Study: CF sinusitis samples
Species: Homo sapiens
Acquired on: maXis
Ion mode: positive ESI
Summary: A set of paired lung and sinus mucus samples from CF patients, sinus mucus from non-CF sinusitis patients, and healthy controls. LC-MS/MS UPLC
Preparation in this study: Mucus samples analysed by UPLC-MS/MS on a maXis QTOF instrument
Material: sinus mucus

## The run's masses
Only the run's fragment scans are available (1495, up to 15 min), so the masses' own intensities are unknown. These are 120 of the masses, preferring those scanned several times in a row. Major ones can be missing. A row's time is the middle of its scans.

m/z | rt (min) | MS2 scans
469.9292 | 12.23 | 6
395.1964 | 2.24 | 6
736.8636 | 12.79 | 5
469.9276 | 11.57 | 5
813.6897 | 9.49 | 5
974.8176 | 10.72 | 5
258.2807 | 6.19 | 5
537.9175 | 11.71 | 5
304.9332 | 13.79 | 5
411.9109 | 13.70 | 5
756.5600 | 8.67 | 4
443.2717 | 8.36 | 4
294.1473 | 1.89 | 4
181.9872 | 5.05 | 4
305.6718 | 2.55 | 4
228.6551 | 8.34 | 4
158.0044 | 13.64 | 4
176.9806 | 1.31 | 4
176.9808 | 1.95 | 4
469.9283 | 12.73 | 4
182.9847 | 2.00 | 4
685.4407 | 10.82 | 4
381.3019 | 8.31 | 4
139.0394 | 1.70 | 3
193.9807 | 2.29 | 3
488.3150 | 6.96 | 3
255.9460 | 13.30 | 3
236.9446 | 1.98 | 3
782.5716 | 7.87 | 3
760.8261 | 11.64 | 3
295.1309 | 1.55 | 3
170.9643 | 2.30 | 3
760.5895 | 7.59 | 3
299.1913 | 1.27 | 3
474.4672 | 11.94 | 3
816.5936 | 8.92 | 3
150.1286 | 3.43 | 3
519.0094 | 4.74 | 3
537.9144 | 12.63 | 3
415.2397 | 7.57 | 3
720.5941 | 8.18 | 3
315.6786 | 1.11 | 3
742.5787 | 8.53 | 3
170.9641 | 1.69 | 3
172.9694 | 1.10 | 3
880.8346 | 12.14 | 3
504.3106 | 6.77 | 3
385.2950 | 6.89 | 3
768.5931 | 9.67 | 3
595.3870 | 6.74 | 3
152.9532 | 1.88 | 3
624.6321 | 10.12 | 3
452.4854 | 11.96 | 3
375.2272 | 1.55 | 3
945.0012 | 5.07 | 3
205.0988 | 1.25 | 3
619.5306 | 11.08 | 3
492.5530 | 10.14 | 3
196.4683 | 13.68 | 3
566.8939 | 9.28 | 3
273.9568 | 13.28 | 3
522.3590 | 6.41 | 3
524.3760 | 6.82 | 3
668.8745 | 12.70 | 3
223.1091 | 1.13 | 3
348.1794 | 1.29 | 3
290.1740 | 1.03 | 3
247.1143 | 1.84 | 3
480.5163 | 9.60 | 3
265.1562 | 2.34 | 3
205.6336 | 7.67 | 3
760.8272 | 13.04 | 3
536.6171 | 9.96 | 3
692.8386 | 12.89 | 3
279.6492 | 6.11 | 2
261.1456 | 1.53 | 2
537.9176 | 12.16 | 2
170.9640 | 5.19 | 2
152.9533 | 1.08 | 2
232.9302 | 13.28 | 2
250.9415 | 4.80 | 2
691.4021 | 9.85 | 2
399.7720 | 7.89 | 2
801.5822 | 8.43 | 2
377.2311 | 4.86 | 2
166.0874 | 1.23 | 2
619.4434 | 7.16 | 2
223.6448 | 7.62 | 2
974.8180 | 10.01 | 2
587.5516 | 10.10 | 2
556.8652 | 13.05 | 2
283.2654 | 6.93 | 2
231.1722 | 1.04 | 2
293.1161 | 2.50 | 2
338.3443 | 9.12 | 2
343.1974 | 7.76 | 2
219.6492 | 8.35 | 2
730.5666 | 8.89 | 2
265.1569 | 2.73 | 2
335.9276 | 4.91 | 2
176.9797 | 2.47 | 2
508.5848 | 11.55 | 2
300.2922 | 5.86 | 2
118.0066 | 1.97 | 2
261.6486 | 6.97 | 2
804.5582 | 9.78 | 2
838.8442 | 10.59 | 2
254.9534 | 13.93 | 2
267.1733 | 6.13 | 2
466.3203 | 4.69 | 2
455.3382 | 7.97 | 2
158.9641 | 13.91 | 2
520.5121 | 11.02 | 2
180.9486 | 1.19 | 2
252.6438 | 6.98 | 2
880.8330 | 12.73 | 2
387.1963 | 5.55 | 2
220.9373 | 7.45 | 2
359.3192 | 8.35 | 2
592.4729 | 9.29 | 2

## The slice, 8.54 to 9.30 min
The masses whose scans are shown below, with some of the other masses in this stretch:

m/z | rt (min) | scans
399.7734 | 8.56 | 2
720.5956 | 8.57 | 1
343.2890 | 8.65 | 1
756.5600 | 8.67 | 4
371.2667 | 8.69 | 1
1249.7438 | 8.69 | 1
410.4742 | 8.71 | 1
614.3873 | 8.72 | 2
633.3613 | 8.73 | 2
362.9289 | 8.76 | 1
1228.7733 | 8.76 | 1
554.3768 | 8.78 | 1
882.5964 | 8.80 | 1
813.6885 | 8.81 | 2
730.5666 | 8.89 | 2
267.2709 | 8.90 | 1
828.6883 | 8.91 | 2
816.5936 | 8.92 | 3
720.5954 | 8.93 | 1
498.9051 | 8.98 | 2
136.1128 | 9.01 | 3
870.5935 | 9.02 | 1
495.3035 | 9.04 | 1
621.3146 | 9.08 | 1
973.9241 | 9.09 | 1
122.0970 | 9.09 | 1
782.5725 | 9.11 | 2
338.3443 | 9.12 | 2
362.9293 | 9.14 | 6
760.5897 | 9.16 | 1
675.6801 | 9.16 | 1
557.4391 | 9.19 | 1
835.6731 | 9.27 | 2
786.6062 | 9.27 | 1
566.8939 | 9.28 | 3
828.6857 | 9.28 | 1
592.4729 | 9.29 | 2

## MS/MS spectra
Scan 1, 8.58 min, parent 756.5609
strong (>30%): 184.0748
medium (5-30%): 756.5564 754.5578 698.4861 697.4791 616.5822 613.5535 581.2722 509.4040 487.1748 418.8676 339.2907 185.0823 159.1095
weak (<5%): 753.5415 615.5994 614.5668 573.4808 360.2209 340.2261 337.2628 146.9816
Probably PC 34:3, C42H78NO8P, as [M+H]+. Confidence 0.82.

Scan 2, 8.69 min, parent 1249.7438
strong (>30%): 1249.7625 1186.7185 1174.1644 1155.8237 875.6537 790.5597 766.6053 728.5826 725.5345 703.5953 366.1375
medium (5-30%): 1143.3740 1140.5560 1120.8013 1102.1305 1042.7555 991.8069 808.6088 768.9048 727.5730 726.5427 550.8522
Ion formula probably C60H110N2NaO23+. This ion alone may not settle the call. Confidence 0.72.

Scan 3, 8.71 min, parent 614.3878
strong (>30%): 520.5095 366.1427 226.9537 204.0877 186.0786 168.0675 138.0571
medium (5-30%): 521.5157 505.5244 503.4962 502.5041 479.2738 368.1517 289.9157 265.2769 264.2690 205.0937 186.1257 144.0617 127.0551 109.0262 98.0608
No confident match or formula.

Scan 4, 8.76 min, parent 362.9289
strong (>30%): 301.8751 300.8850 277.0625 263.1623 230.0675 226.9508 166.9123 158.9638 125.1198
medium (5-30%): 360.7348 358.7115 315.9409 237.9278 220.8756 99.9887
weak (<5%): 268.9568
Reads as salt cluster ion. Confidence 0.65.

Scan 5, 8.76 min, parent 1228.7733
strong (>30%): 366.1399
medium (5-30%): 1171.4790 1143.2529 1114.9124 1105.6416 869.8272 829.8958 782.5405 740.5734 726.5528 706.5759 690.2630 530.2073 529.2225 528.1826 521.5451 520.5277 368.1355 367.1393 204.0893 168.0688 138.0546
Ion formula probably C60H111N2O23+. What was isolated is the M+1 isotope of that ion. Confidence 0.72.

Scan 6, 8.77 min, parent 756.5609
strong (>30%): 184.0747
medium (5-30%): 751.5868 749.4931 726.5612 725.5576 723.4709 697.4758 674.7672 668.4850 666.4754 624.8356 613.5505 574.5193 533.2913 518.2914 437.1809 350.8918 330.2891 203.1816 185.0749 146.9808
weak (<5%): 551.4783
Probably PC 34:3, C42H78NO8P, as [M+H]+. Confidence 0.83.

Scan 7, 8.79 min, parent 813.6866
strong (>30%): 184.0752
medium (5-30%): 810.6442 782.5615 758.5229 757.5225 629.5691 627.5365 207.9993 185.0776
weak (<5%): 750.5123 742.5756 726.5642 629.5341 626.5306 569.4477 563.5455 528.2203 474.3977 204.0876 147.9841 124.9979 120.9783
Level 3: SM 42:2;O2 | C47H93N2O6P | [M+H]+.

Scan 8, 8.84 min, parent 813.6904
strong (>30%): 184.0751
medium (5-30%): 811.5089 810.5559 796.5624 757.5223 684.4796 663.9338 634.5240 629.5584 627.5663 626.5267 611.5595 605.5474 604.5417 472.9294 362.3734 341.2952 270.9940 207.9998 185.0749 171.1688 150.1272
Fragment formulas: 341.2952 C23H37N2+, 184.0751 C5H15NO4P+. Probably SM 42:2;O2, C47H93N2O6P, as [M+H]+. Confidence 0.75.

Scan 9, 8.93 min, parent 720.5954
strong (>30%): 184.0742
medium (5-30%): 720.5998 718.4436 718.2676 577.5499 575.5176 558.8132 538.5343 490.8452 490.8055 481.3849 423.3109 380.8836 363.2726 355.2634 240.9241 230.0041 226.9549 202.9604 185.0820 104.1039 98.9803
Assigned ions: 185.0820 C9H13O4+, 184.0742 C5H15NO4P+. Level 3: PC O-32:0 | C40H82NO7P | [M+H]+.

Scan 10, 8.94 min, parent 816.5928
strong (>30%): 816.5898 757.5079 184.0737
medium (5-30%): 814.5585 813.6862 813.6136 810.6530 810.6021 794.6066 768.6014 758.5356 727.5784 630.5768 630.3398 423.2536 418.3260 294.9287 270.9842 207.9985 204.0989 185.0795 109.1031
Lipid: PC O-40:8 (C48H82NO7P, [M+H]+).

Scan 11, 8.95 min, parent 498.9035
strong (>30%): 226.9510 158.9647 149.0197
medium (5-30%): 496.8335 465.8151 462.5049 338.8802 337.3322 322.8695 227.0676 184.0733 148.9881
Reads as salt cluster ion. Confidence 0.65.

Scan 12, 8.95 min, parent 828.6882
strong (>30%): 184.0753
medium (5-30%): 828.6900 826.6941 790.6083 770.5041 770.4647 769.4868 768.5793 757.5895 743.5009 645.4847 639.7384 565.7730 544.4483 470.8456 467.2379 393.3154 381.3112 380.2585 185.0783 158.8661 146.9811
Ion formula probably C48H95NO7P+.

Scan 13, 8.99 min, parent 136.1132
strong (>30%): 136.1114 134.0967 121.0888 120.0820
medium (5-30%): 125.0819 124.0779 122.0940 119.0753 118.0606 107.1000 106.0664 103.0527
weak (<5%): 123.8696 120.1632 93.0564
The ion is C9H14N+. Confidence 1.00. Likely class: Pyridines and derivatives.

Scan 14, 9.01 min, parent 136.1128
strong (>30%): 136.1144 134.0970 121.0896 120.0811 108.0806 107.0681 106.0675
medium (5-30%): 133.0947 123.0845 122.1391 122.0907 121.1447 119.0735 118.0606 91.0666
Precursor loses C2H4 to 108.0806. The ion is C9H14N+. A better scan would help confirm this.

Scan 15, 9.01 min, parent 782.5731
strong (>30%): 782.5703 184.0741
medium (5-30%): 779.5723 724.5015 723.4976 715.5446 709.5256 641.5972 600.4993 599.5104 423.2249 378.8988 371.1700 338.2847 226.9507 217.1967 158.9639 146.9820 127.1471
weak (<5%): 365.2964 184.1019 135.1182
Precursor loses C3H9N to 723.4976. Likely formula C44H80NO8P ([M+H]+, ion C44H81NO8P+). Confidence 0.90. Likely class: Glycerophospholipids.

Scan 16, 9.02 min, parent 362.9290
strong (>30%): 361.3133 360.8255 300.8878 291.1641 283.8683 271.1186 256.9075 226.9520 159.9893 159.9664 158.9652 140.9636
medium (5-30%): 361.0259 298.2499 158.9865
Reads as salt cluster ion. Confidence 0.65.

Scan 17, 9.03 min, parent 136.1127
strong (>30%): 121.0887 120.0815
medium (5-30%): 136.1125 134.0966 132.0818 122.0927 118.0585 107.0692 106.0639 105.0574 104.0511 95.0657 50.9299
The ion is C9H14N+. A better scan would help confirm this. Confidence 0.97.

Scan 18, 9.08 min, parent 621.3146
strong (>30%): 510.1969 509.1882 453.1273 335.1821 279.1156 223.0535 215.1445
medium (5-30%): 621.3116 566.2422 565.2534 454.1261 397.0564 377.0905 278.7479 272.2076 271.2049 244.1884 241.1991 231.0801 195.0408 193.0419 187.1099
Likely formula C33H50O7P2 ([M+H]+, ion C33H51O7P2+). Confidence 0.93.
Ranked candidates for C33H50O7P2 [M+H]+: CC(C)(C)c1ccc(OP2OCC3(CO2)COP(=O)(Oc2ccc(C(C)(C)C)cc2C(C)(C)C)OC3)c(C(C)(C)C)c1: 45%; not listed: 55%

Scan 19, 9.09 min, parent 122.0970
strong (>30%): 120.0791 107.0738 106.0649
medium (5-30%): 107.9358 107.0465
Likely formula C8H11N ([M+H]+, ion C8H12N+). Confidence 0.96.
Ranked candidates for C8H11N [M+H]+: 2,4,6-Trimethylpyridine, Cc1cc(C)nc(C)c1: 11%; N,N-Dimethylaniline, CN(C)c1ccccc1: 6%; not listed: 83%

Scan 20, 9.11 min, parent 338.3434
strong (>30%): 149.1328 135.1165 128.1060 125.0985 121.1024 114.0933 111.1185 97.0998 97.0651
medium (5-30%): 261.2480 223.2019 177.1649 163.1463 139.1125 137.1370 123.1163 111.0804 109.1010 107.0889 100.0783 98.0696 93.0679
Ion formula probably C22H44NO+. Much of the strong signal is not assigned to this ion.

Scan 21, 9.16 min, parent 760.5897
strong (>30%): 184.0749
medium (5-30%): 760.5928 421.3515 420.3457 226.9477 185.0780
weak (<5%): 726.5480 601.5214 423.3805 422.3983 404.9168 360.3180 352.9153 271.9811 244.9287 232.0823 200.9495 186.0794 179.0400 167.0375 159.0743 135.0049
Level 3: PC 34:1 | C42H82NO8P | [M+H]+.

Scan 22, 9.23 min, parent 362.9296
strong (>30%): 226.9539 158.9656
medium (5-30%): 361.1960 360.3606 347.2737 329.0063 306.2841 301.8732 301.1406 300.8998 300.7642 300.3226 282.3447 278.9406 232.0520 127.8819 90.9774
Reads as salt cluster ion. A better scan would help confirm this. Confidence 0.78.

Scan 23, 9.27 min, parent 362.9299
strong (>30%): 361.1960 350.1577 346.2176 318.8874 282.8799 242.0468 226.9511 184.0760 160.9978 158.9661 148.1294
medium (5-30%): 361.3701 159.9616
Reads as salt cluster ion. A better scan would help confirm this. Confidence 0.78.

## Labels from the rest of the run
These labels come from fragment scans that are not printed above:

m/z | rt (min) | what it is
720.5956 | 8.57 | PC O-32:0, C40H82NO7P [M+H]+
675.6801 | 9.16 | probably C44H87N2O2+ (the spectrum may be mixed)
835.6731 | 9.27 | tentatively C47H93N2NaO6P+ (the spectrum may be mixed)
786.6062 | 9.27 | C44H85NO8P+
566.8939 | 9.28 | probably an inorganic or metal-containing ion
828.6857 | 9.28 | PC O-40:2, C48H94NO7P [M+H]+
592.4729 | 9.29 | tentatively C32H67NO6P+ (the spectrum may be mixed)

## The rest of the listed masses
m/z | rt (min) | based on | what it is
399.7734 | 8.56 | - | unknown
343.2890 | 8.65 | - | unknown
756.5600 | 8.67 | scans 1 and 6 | likely PC 34:3, C42H78NO8P [M+H]+
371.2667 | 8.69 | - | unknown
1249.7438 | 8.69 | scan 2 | tentatively C60H110N2NaO23+
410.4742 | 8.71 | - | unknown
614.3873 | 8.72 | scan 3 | unknown
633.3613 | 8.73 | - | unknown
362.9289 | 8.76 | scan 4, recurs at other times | probably a salt cluster ion (perhaps background, or a peak's tail)
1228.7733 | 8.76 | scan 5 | perhaps an isotope peak of C60H111N2O23+
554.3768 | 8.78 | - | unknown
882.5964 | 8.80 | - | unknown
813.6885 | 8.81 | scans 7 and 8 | SM 42:2;O2, C47H93N2O6P [M+H]+
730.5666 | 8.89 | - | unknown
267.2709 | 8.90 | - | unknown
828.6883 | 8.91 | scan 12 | tentatively C48H95NO7P+
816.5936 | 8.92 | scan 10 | PC O-40:8, C48H82NO7P [M+H]+
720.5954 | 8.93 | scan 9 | PC O-32:0, C40H82NO7P [M+H]+
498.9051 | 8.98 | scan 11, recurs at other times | probably a salt cluster ion (perhaps background, or a peak's tail)
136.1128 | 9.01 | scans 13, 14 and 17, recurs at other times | C9H14N+ (perhaps background, or a peak's tail)
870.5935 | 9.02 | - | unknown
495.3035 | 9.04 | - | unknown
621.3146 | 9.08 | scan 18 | probably C33H50O7P2 [M+H]+
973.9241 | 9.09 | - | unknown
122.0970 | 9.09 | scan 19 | probably C8H11N [M+H]+
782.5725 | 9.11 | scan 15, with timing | probably C44H80NO8P [M+H]+, though it may just be [M+Na]+ of the molecule that gives 760.5897 (PC 34:1)
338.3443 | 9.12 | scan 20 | tentatively C22H44NO+ (the spectrum may be mixed)
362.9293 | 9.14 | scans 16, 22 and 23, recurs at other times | probably a salt cluster ion (perhaps background, or a peak's tail)
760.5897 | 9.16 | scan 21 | PC 34:1, C42H82NO8P [M+H]+
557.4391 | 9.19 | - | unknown